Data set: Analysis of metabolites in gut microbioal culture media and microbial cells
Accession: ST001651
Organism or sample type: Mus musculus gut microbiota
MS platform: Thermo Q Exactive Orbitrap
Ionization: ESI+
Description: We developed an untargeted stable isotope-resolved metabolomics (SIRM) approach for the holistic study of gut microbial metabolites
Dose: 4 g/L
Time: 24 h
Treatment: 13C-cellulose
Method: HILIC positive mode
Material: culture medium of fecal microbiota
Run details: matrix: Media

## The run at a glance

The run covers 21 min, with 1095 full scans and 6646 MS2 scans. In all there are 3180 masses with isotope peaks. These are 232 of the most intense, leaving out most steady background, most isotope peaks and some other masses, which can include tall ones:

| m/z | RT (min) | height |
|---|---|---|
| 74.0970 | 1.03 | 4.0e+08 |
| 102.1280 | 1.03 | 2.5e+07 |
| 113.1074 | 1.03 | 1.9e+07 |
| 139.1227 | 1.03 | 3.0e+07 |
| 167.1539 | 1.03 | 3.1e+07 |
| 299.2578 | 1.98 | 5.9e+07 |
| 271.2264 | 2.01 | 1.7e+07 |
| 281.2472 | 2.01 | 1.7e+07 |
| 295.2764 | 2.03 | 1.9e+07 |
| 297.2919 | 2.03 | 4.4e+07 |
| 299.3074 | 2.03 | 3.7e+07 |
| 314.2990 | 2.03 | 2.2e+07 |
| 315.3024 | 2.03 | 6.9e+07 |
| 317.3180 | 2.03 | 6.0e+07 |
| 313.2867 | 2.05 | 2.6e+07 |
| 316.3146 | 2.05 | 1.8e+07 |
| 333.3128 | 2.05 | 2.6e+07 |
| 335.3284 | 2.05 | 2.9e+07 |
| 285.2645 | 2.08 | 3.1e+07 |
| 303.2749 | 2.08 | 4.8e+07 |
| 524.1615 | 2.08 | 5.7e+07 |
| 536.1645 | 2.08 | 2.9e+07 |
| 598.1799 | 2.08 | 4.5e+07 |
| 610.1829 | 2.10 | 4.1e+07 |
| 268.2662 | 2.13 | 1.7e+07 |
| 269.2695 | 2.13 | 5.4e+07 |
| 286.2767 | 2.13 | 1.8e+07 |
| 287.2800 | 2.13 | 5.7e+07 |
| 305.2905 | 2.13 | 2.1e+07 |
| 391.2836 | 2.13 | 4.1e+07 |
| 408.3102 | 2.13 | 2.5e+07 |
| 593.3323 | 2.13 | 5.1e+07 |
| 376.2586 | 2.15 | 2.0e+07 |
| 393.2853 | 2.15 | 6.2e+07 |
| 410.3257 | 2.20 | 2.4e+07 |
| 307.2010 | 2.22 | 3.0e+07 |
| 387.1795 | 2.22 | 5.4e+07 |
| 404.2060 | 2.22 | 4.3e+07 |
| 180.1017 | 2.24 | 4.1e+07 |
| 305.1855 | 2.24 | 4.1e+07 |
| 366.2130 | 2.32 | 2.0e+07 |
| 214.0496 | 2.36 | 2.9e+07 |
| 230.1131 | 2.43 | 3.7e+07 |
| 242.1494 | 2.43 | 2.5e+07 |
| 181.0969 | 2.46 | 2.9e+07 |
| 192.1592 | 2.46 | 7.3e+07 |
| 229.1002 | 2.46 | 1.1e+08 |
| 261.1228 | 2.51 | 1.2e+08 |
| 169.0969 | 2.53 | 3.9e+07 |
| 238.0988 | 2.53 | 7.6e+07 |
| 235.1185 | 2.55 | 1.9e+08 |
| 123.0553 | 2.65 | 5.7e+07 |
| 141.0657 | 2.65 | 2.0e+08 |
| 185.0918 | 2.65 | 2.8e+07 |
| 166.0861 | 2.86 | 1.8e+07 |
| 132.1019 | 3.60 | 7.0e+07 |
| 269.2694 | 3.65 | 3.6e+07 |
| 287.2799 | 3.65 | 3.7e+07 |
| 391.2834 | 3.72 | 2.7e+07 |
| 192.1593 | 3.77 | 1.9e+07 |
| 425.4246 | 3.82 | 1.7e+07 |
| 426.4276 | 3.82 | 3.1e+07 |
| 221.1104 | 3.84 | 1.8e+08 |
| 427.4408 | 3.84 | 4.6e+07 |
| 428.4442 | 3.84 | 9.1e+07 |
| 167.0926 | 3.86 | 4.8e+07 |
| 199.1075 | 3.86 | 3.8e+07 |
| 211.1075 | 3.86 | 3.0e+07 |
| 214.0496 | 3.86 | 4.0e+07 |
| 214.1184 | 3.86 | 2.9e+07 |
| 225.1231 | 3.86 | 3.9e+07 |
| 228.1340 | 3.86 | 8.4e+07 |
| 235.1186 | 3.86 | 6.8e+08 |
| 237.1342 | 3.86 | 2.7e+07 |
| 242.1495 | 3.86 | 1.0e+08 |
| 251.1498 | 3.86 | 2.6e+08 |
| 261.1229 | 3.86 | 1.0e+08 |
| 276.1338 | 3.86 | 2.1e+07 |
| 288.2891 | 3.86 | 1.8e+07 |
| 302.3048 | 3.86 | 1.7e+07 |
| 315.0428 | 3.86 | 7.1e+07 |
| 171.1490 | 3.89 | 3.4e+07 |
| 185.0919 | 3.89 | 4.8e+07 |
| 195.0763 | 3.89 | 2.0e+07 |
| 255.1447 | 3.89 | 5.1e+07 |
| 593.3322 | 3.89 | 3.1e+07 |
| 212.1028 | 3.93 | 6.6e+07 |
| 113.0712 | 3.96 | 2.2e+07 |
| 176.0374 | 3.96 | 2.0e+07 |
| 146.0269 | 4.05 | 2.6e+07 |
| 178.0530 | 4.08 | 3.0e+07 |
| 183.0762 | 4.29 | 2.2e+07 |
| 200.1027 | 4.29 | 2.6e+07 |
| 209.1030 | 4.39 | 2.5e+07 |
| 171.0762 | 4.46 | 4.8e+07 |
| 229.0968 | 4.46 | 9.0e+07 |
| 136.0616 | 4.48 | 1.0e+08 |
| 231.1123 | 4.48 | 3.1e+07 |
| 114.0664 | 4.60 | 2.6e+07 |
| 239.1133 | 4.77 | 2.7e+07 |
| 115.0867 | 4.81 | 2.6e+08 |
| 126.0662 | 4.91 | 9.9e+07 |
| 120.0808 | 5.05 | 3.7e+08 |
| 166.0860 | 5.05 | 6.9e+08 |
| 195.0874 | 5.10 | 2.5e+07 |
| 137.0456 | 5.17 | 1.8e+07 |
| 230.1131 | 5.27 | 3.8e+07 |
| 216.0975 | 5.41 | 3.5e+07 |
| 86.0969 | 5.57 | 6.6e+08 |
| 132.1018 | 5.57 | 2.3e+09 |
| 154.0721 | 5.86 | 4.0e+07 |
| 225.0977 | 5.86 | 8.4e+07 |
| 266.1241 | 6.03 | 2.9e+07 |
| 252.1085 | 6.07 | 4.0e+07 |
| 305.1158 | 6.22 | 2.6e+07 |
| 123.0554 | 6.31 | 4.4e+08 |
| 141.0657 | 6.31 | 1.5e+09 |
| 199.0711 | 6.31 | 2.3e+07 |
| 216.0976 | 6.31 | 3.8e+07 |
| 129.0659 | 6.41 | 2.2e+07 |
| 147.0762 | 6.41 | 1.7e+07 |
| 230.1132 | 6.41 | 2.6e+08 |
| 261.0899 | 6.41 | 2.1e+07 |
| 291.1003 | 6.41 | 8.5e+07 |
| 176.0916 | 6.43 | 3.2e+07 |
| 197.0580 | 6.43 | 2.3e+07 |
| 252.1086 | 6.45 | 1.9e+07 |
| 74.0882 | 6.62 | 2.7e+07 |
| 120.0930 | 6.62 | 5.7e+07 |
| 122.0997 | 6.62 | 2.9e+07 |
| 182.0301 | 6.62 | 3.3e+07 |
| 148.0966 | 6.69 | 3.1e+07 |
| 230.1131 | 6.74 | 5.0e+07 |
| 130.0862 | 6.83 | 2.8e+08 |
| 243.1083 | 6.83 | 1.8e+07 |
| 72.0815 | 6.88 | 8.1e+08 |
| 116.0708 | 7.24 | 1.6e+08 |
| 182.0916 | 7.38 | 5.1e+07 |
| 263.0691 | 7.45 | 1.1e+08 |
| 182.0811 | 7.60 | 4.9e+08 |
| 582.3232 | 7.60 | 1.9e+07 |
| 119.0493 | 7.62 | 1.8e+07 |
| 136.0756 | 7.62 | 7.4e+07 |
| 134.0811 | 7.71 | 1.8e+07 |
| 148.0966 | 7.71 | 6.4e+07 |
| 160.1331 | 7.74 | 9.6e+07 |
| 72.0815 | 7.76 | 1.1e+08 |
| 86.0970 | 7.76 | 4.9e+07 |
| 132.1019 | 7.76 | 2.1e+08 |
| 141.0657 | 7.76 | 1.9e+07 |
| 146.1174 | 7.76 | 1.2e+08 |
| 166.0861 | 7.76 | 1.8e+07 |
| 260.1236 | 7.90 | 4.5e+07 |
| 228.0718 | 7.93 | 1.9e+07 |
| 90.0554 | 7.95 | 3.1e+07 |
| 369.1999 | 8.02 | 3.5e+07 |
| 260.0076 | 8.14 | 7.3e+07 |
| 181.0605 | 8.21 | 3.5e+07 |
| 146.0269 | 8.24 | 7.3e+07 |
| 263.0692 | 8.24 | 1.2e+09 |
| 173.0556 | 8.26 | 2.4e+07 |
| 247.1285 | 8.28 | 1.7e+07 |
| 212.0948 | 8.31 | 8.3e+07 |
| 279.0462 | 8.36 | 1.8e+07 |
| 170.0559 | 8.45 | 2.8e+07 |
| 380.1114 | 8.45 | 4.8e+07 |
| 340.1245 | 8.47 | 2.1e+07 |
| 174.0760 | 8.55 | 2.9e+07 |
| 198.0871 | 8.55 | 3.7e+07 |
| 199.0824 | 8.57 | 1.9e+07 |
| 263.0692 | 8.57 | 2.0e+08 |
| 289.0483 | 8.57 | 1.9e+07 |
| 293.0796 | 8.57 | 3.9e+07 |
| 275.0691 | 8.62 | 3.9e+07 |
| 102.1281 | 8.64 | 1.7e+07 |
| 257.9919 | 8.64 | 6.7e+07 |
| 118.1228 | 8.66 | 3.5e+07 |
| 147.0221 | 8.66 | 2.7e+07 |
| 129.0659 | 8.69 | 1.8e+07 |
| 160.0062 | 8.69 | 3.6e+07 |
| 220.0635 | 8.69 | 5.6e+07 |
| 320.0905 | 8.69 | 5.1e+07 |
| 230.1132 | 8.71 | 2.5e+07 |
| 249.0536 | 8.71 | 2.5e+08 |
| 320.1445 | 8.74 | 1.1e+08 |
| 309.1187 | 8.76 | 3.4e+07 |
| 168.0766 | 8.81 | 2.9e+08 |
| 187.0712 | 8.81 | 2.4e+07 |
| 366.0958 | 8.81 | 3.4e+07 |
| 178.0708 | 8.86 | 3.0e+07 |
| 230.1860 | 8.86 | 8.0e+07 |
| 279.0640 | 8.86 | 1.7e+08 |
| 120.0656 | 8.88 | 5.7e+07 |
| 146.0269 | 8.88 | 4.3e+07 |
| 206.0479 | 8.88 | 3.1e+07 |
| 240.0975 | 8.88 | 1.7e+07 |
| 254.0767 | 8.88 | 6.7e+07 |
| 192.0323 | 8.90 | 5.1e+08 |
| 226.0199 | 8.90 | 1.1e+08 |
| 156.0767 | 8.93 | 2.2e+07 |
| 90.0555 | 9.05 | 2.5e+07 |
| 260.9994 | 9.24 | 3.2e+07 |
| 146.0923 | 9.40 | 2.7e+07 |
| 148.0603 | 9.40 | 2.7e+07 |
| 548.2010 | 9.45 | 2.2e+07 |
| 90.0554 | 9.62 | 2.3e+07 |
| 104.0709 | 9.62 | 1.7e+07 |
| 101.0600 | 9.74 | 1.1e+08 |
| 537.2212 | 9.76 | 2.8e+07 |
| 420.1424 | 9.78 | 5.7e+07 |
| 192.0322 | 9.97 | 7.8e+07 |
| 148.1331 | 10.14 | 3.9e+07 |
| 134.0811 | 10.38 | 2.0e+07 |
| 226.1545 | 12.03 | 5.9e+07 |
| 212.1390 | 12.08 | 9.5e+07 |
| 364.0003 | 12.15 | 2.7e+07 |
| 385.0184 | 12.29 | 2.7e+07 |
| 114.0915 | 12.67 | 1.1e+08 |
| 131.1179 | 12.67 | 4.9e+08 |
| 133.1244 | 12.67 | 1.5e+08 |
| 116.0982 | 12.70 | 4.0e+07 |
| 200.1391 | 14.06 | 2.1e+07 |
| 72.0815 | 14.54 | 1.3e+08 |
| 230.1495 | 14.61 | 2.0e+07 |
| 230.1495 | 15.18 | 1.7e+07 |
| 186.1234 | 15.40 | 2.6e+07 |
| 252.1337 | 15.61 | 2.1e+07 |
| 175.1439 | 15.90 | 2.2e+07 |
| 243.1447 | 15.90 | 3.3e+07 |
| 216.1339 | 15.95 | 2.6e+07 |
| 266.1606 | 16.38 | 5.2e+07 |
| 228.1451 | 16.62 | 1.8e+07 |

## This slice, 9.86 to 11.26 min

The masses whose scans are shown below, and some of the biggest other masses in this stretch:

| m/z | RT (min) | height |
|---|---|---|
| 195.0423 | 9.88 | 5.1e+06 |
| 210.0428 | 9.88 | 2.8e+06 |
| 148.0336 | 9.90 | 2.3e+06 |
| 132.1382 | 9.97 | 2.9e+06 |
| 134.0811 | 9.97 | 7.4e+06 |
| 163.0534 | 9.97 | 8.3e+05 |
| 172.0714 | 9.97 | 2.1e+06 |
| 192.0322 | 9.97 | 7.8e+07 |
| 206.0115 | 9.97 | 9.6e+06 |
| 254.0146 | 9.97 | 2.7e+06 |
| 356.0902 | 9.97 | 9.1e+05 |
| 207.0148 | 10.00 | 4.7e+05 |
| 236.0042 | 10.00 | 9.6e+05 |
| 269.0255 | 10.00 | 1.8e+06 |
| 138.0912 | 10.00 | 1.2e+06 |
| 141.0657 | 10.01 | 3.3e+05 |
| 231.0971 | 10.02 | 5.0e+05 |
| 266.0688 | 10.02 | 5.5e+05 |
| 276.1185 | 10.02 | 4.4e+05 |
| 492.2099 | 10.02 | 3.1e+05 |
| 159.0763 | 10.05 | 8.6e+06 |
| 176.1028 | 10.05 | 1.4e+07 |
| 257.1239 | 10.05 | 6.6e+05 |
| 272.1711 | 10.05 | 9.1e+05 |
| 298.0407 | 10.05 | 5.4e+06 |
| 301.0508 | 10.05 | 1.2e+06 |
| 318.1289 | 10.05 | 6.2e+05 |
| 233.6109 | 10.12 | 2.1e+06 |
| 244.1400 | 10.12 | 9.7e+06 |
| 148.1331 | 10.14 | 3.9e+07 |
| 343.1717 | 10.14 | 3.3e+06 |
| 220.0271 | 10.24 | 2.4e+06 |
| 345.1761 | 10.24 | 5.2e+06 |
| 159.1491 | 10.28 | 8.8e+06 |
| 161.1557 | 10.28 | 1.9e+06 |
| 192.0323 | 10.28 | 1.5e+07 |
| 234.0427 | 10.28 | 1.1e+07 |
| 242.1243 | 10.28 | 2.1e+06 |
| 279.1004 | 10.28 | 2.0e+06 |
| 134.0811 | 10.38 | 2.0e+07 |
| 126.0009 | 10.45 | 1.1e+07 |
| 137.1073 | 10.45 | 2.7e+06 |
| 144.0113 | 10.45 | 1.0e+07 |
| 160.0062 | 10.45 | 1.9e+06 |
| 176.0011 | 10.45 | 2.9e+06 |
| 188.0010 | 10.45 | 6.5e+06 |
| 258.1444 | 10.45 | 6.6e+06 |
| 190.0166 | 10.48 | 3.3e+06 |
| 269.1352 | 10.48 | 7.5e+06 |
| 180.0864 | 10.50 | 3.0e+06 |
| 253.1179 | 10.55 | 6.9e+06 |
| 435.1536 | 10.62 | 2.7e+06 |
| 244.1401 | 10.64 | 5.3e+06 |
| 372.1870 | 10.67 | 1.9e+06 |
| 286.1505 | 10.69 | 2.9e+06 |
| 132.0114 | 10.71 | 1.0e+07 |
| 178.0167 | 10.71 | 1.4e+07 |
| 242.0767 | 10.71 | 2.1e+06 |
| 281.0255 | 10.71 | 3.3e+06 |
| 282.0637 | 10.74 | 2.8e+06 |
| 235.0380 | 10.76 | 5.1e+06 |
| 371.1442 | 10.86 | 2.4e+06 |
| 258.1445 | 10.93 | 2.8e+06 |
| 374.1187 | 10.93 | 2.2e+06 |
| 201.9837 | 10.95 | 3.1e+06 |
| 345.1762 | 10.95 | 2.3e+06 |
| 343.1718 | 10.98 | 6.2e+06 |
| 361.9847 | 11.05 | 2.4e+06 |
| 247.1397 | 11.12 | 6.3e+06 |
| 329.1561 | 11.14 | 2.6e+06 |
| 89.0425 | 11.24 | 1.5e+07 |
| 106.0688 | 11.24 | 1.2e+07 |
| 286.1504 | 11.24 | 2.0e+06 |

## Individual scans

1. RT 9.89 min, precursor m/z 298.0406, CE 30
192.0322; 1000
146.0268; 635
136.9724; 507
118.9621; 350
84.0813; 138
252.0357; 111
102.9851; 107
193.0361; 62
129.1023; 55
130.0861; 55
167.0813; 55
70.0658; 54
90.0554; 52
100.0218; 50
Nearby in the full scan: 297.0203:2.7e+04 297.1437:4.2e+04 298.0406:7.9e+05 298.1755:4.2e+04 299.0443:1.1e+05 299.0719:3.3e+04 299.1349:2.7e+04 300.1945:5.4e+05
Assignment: Likely formula C9H15NO6S2 ([M+H]+, ion C9H16NO6S2+).
Peaks:
252.0357 C8H14NO4S2+ loss of CH2O2
192.0322 C6H10NO4S+
146.0268 C5H8NO2S+
136.9724 C3H5O2S2+
130.0861 C6H12NO2+
118.9621 C3H3OS2+
102.9851 C3H3O2S+
100.0218 C4H6NS+
90.0554 C3H8NO2+
84.0813 C5H10N+
70.0658 C4H8N+
Candidates for C9H15NO6S2 [M+H]+, with the chance of each:
0.21 CC(NC(CSSCCC(=O)O)C(=O)O)C(=O)O (in silico)
0.79 other

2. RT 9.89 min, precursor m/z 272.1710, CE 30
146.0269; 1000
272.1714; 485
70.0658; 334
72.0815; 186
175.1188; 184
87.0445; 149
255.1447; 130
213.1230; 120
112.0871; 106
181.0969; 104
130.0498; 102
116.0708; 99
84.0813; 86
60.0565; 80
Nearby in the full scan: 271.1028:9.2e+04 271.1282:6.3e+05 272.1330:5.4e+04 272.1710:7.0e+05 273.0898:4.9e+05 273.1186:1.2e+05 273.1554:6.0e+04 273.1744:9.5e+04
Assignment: Composition C11H22N5O3+; not identified further. Class: Carboxylic acids and derivatives.
Peaks:
272.1714 C11H22N5O3+ precursor
255.1447 C11H19N4O3+ loss of NH3
213.1230 C10H17N2O3+ loss of CH5N3
181.0969 C9H13N2O2+ loss of C2H9N3O
175.1188 C6H15N4O2+ loss of C5H7NO
130.0498 C5H8NO3+
116.0708 C5H10NO2+
112.0871 C5H10N3+
87.0445 C4H7O2+
84.0813 C5H10N+
72.0815 C4H10N+
70.0658 C4H8N+

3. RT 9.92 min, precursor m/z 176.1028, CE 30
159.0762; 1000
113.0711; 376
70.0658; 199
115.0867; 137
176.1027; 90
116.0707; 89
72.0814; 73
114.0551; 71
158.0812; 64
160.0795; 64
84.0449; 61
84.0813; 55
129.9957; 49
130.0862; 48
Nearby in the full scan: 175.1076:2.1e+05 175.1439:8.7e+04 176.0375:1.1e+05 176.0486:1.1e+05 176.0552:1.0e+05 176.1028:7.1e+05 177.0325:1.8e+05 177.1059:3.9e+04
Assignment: Formula C6H13N3O3, ion [M+H]+. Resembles Citrulline (NC(=O)NCCCC(N)C(=O)O) but not peak for peak; possibly an isomer.
Peaks:
176.1027 C6H14N3O3+ precursor
159.0762 C6H11N2O3+ loss of NH3
116.0707 C5H10NO2+ loss of CH4N2O
115.0867 C5H11N2O+ loss of CH3NO2
114.0551 C5H8NO2+ loss of CH6N2O
113.0711 C5H9N2O+ loss of CH5NO2
70.0658 C4H8N+

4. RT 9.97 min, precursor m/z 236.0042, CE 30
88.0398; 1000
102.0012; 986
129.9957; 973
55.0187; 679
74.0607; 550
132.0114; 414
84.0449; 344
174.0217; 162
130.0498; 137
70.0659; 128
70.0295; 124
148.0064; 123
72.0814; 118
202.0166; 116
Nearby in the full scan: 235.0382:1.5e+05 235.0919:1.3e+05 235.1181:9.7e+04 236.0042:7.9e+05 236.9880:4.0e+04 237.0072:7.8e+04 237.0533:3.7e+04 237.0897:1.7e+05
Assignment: Best ion formula, uncertain: C7H10NO4S2+.
Peaks:
202.0166 C7H8NO4S+ loss of H2S
174.0217 C6H8NO3S+ loss of CH2OS
148.0064 C4H6NO3S+ loss of C3H4OS
132.0114 C4H6NO2S+
130.0498 C5H8NO3+
129.9957 C4H4NO2S+
102.0012 C3H4NOS+
88.0398 C3H6NO2+
84.0449 C4H6NO+
74.0607 C3H8NO+
72.0814 C4H10N+
70.0659 C4H8N+
70.0295 C3H4NO+
55.0187 C3H3O+

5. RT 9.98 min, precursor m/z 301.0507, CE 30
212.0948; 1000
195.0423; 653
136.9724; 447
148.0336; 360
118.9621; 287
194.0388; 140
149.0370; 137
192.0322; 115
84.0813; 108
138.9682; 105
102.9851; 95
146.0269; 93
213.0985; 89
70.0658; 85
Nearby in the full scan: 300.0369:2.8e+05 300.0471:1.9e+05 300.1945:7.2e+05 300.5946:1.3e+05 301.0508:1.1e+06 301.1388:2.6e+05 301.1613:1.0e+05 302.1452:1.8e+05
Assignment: Small ions: 84.0813 C5H10N+, 70.0658 C4H8N+. Formula: undetermined. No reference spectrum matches.

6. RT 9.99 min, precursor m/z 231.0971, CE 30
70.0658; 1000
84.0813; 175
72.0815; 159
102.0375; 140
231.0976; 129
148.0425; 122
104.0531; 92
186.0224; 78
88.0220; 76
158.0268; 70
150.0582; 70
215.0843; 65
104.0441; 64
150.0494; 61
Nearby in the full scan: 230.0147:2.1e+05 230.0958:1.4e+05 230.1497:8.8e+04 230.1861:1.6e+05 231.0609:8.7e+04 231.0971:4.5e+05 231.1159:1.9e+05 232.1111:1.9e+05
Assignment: [M+H]+ of C9H14N2O5; a weak lead is H-Pro-Asp-OH, O=C(O)CC(NC(=O)C1CCCN1)C(=O)O or something close to it.
Peaks:
231.0976 C9H15N2O5+ precursor
84.0813 C5H10N+
72.0815 C4H10N+
70.0658 C4H8N+
Candidates for C9H14N2O5 [M+H]+, with the chance of each:
0.39 H-Pro-Asp-OH, O=C(O)CC(NC(=O)C1CCCN1)C(=O)O
0.61 other

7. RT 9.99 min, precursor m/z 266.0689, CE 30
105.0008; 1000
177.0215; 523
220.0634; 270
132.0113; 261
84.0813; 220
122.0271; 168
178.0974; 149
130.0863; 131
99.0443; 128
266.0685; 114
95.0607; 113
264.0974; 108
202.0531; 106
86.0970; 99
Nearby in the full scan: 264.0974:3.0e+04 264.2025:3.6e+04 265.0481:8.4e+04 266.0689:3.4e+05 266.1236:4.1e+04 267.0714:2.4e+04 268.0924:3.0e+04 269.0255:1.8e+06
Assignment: Likely formula C9H15NO6S ([M+H]+, ion C9H16NO6S+).
Peaks:
266.0685 C9H16NO6S+ precursor
220.0634 C8H14NO4S+ loss of CH2O2
202.0531 C8H12NO3S+ loss of CH2O2 + H2O
177.0215 C6H9O4S+ loss of C3H7NO2
132.0113 C4H6NO2S+
130.0863 C6H12NO2+
122.0271 C3H8NO2S+
105.0008 C3H5O2S+
99.0443 C5H7O2+
86.0970 C5H12N+
84.0813 C5H10N+
Candidates for C9H15NO6S [M+H]+, with the chance of each:
0.08 O=C(O)CCCC(NC(CS)C(=O)O)C(=O)O
0.03 CC(NC(CSCCC(=O)O)C(=O)O)C(=O)O (in silico)
0.89 other

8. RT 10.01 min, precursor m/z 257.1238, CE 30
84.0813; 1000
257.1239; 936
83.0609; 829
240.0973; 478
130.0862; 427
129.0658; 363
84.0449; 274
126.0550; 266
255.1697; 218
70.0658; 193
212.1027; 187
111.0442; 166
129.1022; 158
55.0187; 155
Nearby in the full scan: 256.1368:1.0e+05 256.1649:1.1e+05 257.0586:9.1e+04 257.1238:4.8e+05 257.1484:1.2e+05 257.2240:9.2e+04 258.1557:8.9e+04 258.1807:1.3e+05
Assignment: Likely formula C10H16N4O4 ([M+H]+, ion C10H17N4O4+).
Peaks:
257.1239 C10H17N4O4+ precursor
240.0973 C10H14N3O4+ loss of NH3
212.1027 C9H14N3O3+ loss of CH3NO
130.0862 C6H12NO2+
129.1022 C6H13N2O+
129.0658 C5H9N2O2+
126.0550 C6H8NO2+
111.0442 C6H7O2+
84.0813 C5H10N+
84.0449 C4H6NO+
83.0609 C4H7N2+
70.0658 C4H8N+
55.0187 C3H3O+

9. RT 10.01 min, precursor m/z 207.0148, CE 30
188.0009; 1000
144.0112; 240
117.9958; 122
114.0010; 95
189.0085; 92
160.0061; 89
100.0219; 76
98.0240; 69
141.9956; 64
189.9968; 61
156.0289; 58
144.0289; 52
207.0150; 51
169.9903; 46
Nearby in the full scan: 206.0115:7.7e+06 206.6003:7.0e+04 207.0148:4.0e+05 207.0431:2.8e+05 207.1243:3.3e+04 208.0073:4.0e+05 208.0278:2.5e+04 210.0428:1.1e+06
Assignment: Likely formula C6H7NO5S ([M+H]+, ion C6H8NO5S+). Class: Carboxylic acids and derivatives. What was isolated is the M+1 isotope of that ion. The spectrum may be mixed.

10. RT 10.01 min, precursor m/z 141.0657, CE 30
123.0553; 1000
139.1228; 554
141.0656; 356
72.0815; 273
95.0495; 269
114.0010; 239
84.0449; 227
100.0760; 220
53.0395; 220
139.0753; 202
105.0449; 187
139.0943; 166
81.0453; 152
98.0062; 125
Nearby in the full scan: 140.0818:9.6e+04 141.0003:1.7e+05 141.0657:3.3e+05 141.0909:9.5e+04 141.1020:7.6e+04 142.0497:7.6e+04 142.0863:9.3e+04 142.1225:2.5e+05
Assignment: Likely formula C6H8N2O2 ([M+H]+, ion C6H9N2O2+). The spectrum may be mixed.

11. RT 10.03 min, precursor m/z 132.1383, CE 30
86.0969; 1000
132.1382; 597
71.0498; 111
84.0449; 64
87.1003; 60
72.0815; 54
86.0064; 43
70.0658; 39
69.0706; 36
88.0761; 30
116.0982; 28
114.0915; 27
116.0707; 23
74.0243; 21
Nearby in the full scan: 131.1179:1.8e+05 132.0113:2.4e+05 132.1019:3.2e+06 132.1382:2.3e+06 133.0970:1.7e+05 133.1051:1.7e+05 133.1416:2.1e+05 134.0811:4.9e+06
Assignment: Likely formula C7H17NO ([M+H]+, ion C7H18NO+). The spectrum may be mixed.
Peaks:
132.1382 C7H18NO+ precursor
86.0969 C5H12N+ loss of C2H6O
72.0815 C4H10N+ loss of C3H8O
71.0498 C4H7O+

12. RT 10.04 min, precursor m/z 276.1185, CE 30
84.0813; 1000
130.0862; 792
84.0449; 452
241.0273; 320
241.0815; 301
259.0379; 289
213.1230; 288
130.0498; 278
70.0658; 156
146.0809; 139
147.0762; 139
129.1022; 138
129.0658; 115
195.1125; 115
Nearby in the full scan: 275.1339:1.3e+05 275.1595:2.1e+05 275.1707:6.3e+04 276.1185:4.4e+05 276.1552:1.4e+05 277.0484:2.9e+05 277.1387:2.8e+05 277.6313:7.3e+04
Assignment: Likely formula C10H17N3O6 ([M+H]+, ion C10H18N3O6+).
Peaks:
241.0815 C10H13N2O5+ loss of H2O + NH3
147.0762 C5H11N2O3+
146.0809 C6H12NO3+
130.0862 C6H12NO2+
130.0498 C5H8NO3+
129.1022 C6H13N2O+
129.0658 C5H9N2O2+
84.0813 C5H10N+
84.0449 C4H6NO+
70.0658 C4H8N+

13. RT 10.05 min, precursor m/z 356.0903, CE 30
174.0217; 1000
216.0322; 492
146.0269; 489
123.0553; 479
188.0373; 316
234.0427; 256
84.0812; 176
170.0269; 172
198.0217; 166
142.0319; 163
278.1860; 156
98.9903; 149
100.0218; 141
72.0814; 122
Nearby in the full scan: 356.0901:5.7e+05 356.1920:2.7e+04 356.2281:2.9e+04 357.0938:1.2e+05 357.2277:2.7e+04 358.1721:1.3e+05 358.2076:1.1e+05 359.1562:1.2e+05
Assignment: Small ions: 84.0812 C5H10N+, 72.0814 C4H10N+. Possible markers: 84.0812 (lysine or pipecolate immonium). Formula candidates: C14H18N3O6S+, score 0.50. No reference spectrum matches.

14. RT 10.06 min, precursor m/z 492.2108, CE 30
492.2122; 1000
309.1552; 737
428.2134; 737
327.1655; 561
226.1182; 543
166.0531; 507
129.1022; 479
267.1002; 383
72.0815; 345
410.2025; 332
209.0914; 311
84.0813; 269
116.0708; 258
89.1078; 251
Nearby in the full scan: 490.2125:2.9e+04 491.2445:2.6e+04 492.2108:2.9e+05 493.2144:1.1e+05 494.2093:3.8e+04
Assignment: Small ions: 116.0708 C5H10NO2+, 89.1078 C4H13N2+, 84.0813 C5H10N+, 72.0815 C4H10N+. Possible markers: 84.0813 (lysine or pipecolate immonium). Formula: undetermined. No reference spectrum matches.

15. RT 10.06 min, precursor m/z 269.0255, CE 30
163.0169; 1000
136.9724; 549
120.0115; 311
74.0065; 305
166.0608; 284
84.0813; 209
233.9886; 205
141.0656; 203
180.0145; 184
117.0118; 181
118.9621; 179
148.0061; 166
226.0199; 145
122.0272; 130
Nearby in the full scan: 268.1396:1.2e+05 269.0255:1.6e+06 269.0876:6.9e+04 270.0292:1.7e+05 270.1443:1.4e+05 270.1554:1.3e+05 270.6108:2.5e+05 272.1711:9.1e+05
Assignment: Best ion formula, uncertain: C7H13N2O5S2+. Class: Carboxylic acids and derivatives.
Peaks:
233.9886 C7H8NO4S2+ loss of H2O + NH3
226.0199 C6H12NO4S2+ loss of HNCO
180.0145 C5H10NO2S2+ loss of C2H3NO3
163.0169 C4H7N2O3S+
148.0061 C4H6NO3S+
141.0656 C6H9N2O2+
136.9724 C3H5O2S2+
122.0272 C3H8NO2S+
120.0115 C3H6NO2S+
118.9621 C3H3OS2+
117.0118 C3H5N2OS+
84.0813 C5H10N+
74.0065 C2H4NS+

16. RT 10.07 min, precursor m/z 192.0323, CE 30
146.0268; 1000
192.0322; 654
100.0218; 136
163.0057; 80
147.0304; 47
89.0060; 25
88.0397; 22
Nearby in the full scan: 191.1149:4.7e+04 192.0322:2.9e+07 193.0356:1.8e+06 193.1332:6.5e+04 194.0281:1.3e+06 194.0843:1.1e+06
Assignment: Composition C6H10NO4S+; not identified further. Class: Carboxylic acids and derivatives.
Peaks:
192.0322 C6H10NO4S+ precursor
163.0057 C5H7O4S+ loss of CH3N
146.0268 C5H8NO2S+ loss of CH2O2
100.0218 C4H6NS+ loss of C2H4O4

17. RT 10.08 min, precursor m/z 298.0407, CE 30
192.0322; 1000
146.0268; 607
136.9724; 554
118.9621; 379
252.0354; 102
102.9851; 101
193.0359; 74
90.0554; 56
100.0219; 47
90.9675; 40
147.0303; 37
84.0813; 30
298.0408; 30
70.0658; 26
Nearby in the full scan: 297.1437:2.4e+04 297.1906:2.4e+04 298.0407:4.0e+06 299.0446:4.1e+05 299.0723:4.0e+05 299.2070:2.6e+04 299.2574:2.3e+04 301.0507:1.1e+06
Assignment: Likely formula C9H15NO6S2 ([M+H]+, ion C9H16NO6S2+). Class: Carboxylic acids and derivatives.
Peaks:
298.0408 C9H16NO6S2+ precursor
252.0354 C8H14NO4S2+ loss of CH2O2
192.0322 C6H10NO4S+
146.0268 C5H8NO2S+
136.9724 C3H5O2S2+
118.9621 C3H3OS2+
102.9851 C3H3O2S+
100.0219 C4H6NS+
90.9675 C2H3S2+
90.0554 C3H8NO2+
Candidates for C9H15NO6S2 [M+H]+, with the chance of each:
0.21 CC(NC(CSSCCC(=O)O)C(=O)O)C(=O)O (in silico)
0.79 other

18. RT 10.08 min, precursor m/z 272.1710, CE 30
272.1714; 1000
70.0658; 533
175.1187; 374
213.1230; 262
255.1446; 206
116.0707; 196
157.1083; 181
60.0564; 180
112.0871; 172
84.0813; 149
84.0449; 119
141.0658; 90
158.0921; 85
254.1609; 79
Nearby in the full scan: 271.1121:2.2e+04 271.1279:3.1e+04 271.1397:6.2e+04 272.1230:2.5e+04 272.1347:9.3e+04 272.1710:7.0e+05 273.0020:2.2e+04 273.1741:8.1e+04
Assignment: Tentative: Prolylarginine (C11H21N5O3, [M+H]+), N=C(N)NCCCC(NC(=O)C1CCCN1)C(=O)O, or a close isomer.
Peaks:
272.1714 C11H22N5O3+ precursor
255.1446 C11H19N4O3+ loss of NH3
254.1609 C11H20N5O2+ loss of H2O
213.1230 C10H17N2O3+ loss of CH5N3
175.1187 C6H15N4O2+ loss of C5H7NO
158.0921 C6H12N3O2+
157.1083 C6H13N4O+
141.0658 C6H9N2O2+
116.0707 C5H10NO2+
112.0871 C5H10N3+
84.0813 C5H10N+
84.0449 C4H6NO+
70.0658 C4H8N+

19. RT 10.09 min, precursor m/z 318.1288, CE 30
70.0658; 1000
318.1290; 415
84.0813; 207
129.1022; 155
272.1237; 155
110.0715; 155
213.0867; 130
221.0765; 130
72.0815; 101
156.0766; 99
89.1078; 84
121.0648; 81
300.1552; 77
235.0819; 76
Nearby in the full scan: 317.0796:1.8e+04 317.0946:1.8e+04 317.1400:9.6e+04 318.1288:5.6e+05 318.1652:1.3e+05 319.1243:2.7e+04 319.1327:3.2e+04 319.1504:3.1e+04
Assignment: Formula only (level 4): C12H19N3O7, [M+H]+.
Peaks:
318.1290 C12H20N3O7+ precursor
272.1237 C11H18N3O5+ loss of CH2O2
235.0819 C9H15O7+ loss of C3H5N3
221.0765 C7H13N2O6+ loss of C5H7NO
213.0867 C9H13N2O4+
156.0766 C6H10N3O2+
129.1022 C6H13N2O+
121.0648 C8H9O+
110.0715 C5H8N3+
89.1078 C4H13N2+
84.0813 C5H10N+
72.0815 C4H10N+
70.0658 C4H8N+

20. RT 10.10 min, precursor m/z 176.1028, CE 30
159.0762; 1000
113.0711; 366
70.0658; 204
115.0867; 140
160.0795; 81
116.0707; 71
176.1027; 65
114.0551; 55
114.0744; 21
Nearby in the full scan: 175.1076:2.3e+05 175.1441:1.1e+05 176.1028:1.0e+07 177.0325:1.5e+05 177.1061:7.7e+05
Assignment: Elutes with scan 11, and the two masses fit one molecule, C7H17NO, as [M+H]+ there and [M+2Na-H]+ here. Going by this scan only: Level 2: Citrulline | C6H13N3O3 | [M+H]+ | O=C(O)C(N)CCCNC(N)=O.
Peaks:
176.1027 C6H14N3O3+ precursor
159.0762 C6H11N2O3+ loss of NH3
116.0707 C5H10NO2+ loss of CH4N2O
115.0867 C5H11N2O+ loss of CH3NO2
114.0551 C5H8NO2+ loss of CH6N2O
113.0711 C5H9N2O+ loss of CH5NO2
70.0658 C4H8N+

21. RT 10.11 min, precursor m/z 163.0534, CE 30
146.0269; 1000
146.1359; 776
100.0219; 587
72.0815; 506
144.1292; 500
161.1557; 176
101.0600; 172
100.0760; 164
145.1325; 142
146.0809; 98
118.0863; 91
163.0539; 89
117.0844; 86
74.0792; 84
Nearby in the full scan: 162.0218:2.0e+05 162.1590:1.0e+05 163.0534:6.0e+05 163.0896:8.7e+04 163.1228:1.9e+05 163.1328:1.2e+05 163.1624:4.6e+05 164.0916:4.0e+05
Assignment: Composition C5H11N2O2S+; not identified further. Class: Carboxylic acids and derivatives.
Peaks:
163.0539 C5H11N2O2S+ precursor
146.0269 C5H8NO2S+ loss of NH3
101.0600 C5H9O2+ loss of H2N2S
100.0760 C5H10NO+ loss of HNOS
100.0219 C4H6NS+ loss of CH5NO2
72.0815 C4H10N+ loss of CHNO2S
Candidates for C5H10N2O2S [M+H]+, with the chance of each:
0.18 2-amino-3-(2-iminoethylsulfanyl)propanoic acid, N=CCSCC(N)C(=O)O
0.12 NCC1NC(C(=O)O)CS1 (in silico)
0.70 other

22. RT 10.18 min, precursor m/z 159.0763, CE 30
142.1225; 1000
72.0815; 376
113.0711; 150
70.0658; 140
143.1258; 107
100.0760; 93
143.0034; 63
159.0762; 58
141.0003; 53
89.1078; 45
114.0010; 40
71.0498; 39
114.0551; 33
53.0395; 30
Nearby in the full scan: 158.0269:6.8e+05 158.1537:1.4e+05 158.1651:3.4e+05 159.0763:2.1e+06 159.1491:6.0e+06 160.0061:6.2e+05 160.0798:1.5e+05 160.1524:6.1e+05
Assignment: Appears at about the same time as scan 20, and together they fit one molecule, C6H13N3O3, as [M+H]+ there and [M+H-NH3]+ here. So this ion is probably C6H11N2O3+.

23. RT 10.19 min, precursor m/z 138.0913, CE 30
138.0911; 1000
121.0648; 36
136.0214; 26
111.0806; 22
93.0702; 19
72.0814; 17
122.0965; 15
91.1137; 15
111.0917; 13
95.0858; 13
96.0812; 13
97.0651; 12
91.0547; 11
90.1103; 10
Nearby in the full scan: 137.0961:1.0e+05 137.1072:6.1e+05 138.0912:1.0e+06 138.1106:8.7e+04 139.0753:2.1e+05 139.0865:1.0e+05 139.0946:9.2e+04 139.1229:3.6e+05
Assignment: Composition C8H12NO+; not identified further.
Peaks:
138.0911 C8H12NO+ precursor
121.0648 C8H9O+ loss of NH3
111.0806 C7H11O+ loss of HCN
97.0651 C6H9O+ loss of C2H3N
96.0812 C6H10N+ loss of C2H2O
95.0858 C7H11+ loss of HNCO
93.0702 C7H9+ loss of CH3NO
91.0547 C7H7+ loss of CH5NO
72.0814 C4H10N+ loss of C4H2O

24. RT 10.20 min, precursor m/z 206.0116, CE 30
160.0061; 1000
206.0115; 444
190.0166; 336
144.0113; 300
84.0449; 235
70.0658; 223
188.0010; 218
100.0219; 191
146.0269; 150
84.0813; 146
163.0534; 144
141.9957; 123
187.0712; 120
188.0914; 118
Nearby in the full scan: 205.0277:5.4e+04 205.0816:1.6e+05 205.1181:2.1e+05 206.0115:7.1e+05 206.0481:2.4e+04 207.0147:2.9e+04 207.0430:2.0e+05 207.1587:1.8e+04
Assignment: Likely formula C6H7NO5S ([M+H]+, ion C6H8NO5S+).
Peaks:
206.0115 C6H8NO5S+ precursor
188.0010 C6H6NO4S+ loss of H2O
160.0061 C5H6NO3S+ loss of CH2O2
144.0113 C5H6NO2S+ loss of CH2O3
141.9957 C5H4NO2S+ loss of CH2O2 + H2O
100.0219 C4H6NS+
84.0449 C4H6NO+
70.0658 C4H8N+
Candidates for C6H7NO5S [M+H]+, with the chance of each:
0.14 O=C(O)C1=NC(C(=O)O)CS(=O)C1 (in silico)
0.04 3-oxothiomorpholine-2,5-dicarboxylic acid, O=C(O)C1CSC(C(=O)O)C(=O)N1
0.82 other

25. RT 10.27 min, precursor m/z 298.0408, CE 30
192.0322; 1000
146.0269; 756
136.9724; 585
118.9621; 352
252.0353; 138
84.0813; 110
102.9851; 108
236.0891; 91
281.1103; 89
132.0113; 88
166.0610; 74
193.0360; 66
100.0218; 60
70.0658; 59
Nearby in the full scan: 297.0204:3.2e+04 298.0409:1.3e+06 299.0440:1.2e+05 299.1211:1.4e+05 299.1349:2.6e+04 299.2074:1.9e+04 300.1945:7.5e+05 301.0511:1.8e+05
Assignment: Likely formula C9H15NO6S2 ([M+H]+, ion C9H16NO6S2+).
Peaks:
252.0353 C8H14NO4S2+ loss of CH2O2
192.0322 C6H10NO4S+
146.0269 C5H8NO2S+
136.9724 C3H5O2S2+
132.0113 C4H6NO2S+
118.9621 C3H3OS2+
102.9851 C3H3O2S+
100.0218 C4H6NS+
84.0813 C5H10N+
70.0658 C4H8N+
Candidates for C9H15NO6S2 [M+H]+, with the chance of each:
0.21 CC(NC(CSSCCC(=O)O)C(=O)O)C(=O)O (in silico)
0.79 other

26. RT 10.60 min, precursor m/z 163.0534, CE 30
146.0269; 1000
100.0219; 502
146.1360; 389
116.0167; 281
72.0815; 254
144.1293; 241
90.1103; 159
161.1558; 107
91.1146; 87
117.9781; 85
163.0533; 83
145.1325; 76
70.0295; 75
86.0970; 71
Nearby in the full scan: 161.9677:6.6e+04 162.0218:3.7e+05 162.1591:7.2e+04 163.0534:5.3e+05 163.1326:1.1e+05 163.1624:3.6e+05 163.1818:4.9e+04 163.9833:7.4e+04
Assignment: Composition C5H11N2O2S+; not identified further.
Peaks:
163.0533 C5H11N2O2S+ precursor
146.0269 C5H8NO2S+ loss of NH3
116.0167 C4H6NOS+ loss of CH5NO
100.0219 C4H6NS+ loss of CH5NO2
72.0815 C4H10N+ loss of CHNO2S
70.0295 C3H4NO+ loss of C2H7NOS
Candidates for C5H10N2O2S [M+H]+, with the chance of each:
0.18 2-amino-3-(2-iminoethylsulfanyl)propanoic acid, N=CCSCC(N)C(=O)O
0.12 NCC1NC(C(=O)O)CS1 (in silico)
0.70 other

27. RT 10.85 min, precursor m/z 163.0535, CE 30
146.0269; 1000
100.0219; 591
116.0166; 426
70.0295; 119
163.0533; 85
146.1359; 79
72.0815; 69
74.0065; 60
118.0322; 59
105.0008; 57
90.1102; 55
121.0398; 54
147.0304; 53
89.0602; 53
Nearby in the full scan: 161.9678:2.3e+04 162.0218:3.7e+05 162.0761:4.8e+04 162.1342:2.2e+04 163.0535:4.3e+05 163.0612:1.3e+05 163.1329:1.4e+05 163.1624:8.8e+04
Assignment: Composition C5H11N2O2S+; not identified further. Class: Carboxylic acids and derivatives.
Peaks:
163.0533 C5H11N2O2S+ precursor
146.0269 C5H8NO2S+ loss of NH3
118.0322 C4H8NOS+ loss of CH3NO
116.0166 C4H6NOS+ loss of CH5NO
105.0008 C3H5O2S+ loss of C2H6N2
100.0219 C4H6NS+ loss of CH5NO2
89.0602 C4H9O2+ loss of CH2N2S
74.0065 C2H4NS+ loss of C3H7NO2
72.0815 C4H10N+ loss of CHNO2S
70.0295 C3H4NO+ loss of C2H7NOS
Candidates for C5H10N2O2S [M+H]+, with the chance of each:
0.18 2-amino-3-(2-iminoethylsulfanyl)propanoic acid, N=CCSCC(N)C(=O)O
0.12 NCC1NC(C(=O)O)CS1 (in silico)
0.70 other

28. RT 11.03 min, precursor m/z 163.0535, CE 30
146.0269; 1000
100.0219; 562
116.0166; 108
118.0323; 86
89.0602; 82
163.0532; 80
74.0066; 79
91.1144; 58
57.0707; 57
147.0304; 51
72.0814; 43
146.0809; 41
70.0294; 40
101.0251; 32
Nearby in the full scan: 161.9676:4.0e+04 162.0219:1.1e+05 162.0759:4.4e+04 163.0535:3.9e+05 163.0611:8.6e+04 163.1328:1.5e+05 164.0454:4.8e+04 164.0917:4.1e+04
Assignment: Composition C5H11N2O2S+; not identified further.
Peaks:
163.0532 C5H11N2O2S+ precursor
146.0269 C5H8NO2S+ loss of NH3
118.0323 C4H8NOS+ loss of CH3NO
116.0166 C4H6NOS+ loss of CH5NO
100.0219 C4H6NS+ loss of CH5NO2
89.0602 C4H9O2+ loss of CH2N2S
74.0066 C2H4NS+ loss of C3H7NO2
72.0814 C4H10N+ loss of CHNO2S
57.0707 C4H9+
Candidates for C5H10N2O2S [M+H]+, with the chance of each:
0.18 2-amino-3-(2-iminoethylsulfanyl)propanoic acid, N=CCSCC(N)C(=O)O
0.12 NCC1NC(C(=O)O)CS1 (in silico)
0.70 other

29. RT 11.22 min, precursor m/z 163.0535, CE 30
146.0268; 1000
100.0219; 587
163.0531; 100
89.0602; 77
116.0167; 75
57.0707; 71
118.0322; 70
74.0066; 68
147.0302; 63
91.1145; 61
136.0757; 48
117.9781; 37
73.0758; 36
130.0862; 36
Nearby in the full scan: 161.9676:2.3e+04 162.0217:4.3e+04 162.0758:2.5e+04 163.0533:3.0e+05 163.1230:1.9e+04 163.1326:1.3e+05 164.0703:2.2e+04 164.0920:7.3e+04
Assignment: Composition C5H11N2O2S+; not identified further.
Peaks:
163.0531 C5H11N2O2S+ precursor
146.0268 C5H8NO2S+ loss of NH3
118.0322 C4H8NOS+ loss of CH3NO
116.0167 C4H6NOS+ loss of CH5NO
100.0219 C4H6NS+ loss of CH5NO2
89.0602 C4H9O2+ loss of CH2N2S
74.0066 C2H4NS+ loss of C3H7NO2
57.0707 C4H9+
Candidates for C5H10N2O2S [M+H]+, with the chance of each:
0.18 2-amino-3-(2-iminoethylsulfanyl)propanoic acid, N=CCSCC(N)C(=O)O
0.12 NCC1NC(C(=O)O)CS1 (in silico)
0.70 other

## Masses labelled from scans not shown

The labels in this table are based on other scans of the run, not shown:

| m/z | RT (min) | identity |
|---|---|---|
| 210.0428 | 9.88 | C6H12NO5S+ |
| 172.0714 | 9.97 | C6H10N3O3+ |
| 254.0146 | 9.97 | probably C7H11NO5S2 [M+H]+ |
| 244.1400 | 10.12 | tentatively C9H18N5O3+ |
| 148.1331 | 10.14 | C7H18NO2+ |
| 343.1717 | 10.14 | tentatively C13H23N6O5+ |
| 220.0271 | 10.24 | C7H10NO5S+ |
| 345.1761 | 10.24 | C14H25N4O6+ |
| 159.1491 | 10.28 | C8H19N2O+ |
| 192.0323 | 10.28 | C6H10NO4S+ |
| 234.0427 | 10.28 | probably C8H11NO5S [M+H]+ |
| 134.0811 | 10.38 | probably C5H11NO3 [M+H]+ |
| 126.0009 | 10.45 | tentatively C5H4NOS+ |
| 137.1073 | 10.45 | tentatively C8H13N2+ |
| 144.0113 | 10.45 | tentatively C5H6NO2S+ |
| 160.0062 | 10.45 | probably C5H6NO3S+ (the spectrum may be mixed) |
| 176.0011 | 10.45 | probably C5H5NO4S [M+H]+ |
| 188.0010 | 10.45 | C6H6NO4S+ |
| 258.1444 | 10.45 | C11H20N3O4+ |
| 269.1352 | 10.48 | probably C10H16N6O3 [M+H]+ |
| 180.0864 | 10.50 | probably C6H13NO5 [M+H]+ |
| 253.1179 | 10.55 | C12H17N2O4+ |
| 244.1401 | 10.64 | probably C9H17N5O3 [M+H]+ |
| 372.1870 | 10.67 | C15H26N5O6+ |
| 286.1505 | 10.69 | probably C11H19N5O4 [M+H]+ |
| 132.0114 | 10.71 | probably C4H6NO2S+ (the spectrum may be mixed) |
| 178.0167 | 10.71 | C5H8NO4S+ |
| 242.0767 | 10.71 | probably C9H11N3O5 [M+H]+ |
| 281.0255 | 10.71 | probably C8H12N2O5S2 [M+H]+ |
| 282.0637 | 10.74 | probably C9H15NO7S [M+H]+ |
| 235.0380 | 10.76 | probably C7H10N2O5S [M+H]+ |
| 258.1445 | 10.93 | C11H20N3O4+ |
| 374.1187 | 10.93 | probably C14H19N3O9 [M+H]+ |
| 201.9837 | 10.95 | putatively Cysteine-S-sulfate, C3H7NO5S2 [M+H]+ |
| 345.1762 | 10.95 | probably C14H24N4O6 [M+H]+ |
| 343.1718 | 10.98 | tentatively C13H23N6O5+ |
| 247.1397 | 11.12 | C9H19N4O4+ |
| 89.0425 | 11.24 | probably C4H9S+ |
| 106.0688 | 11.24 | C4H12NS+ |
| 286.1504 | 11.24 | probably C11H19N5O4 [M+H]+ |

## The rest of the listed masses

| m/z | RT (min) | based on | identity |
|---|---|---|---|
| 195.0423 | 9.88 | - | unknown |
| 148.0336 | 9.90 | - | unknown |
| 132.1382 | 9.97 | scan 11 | probably C7H17NO [M+H]+ (the spectrum may be mixed) |
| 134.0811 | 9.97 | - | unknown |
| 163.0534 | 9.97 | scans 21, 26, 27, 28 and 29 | C5H11N2O2S+ |
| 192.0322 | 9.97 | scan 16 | C6H10NO4S+ |
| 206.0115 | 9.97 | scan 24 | probably C6H7NO5S [M+H]+ |
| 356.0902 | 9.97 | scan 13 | unknown |
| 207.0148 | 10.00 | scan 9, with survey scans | probably an isotope peak of 206.0115 |
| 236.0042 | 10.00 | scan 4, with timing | probably [M+H-H2O]+ of the molecule that gives 254.0146 (C7H11NO5S2) |
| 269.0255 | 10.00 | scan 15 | tentatively C7H13N2O5S2+ |
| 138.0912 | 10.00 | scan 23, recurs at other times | C8H12NO+ (perhaps background, or a peak's tail) |
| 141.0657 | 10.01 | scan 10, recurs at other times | probably C6H8N2O2 [M+H]+ (the spectrum may be mixed) (perhaps background, or a peak's tail) |
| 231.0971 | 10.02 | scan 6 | tentatively H-Pro-Asp-OH or an isomer, C9H14N2O5 [M+H]+ |
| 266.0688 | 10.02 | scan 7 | probably C9H15NO6S [M+H]+ |
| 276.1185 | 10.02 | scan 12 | probably C10H17N3O6 [M+H]+ |
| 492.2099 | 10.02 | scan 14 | unknown |
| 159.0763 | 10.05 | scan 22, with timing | probably [M+H-NH3]+ of the molecule that gives 176.1028 (putatively Citrulline) |
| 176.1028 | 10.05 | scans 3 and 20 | putatively Citrulline, C6H13N3O3 [M+H]+ |
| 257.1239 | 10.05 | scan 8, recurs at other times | probably C10H16N4O4 [M+H]+ (perhaps background, or a peak's tail) |
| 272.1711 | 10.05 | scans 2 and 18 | tentatively Prolylarginine or an isomer, C11H21N5O3 [M+H]+ |
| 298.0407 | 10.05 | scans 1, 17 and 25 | probably C9H15NO6S2 [M+H]+ |
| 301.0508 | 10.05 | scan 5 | unknown |
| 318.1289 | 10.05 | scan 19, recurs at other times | probably C12H19N3O7 [M+H]+ (perhaps background, or a peak's tail) |
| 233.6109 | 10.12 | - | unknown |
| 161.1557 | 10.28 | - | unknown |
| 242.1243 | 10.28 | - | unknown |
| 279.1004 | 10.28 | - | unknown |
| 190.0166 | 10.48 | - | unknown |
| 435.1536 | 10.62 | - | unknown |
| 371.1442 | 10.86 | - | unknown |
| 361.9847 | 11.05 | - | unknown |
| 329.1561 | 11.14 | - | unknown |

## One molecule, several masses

- At 9.97 min, 2 masses probably come from one molecule, C7H11NO5S2: 254.0146 [M+H]+ and 236.0042 [M+H-H2O]+.
- At 10.05 min, 2 masses probably come from one molecule, putatively Citrulline (C6H13N3O3): 176.1028 [M+H]+ and 159.0763 [M+H-NH3]+.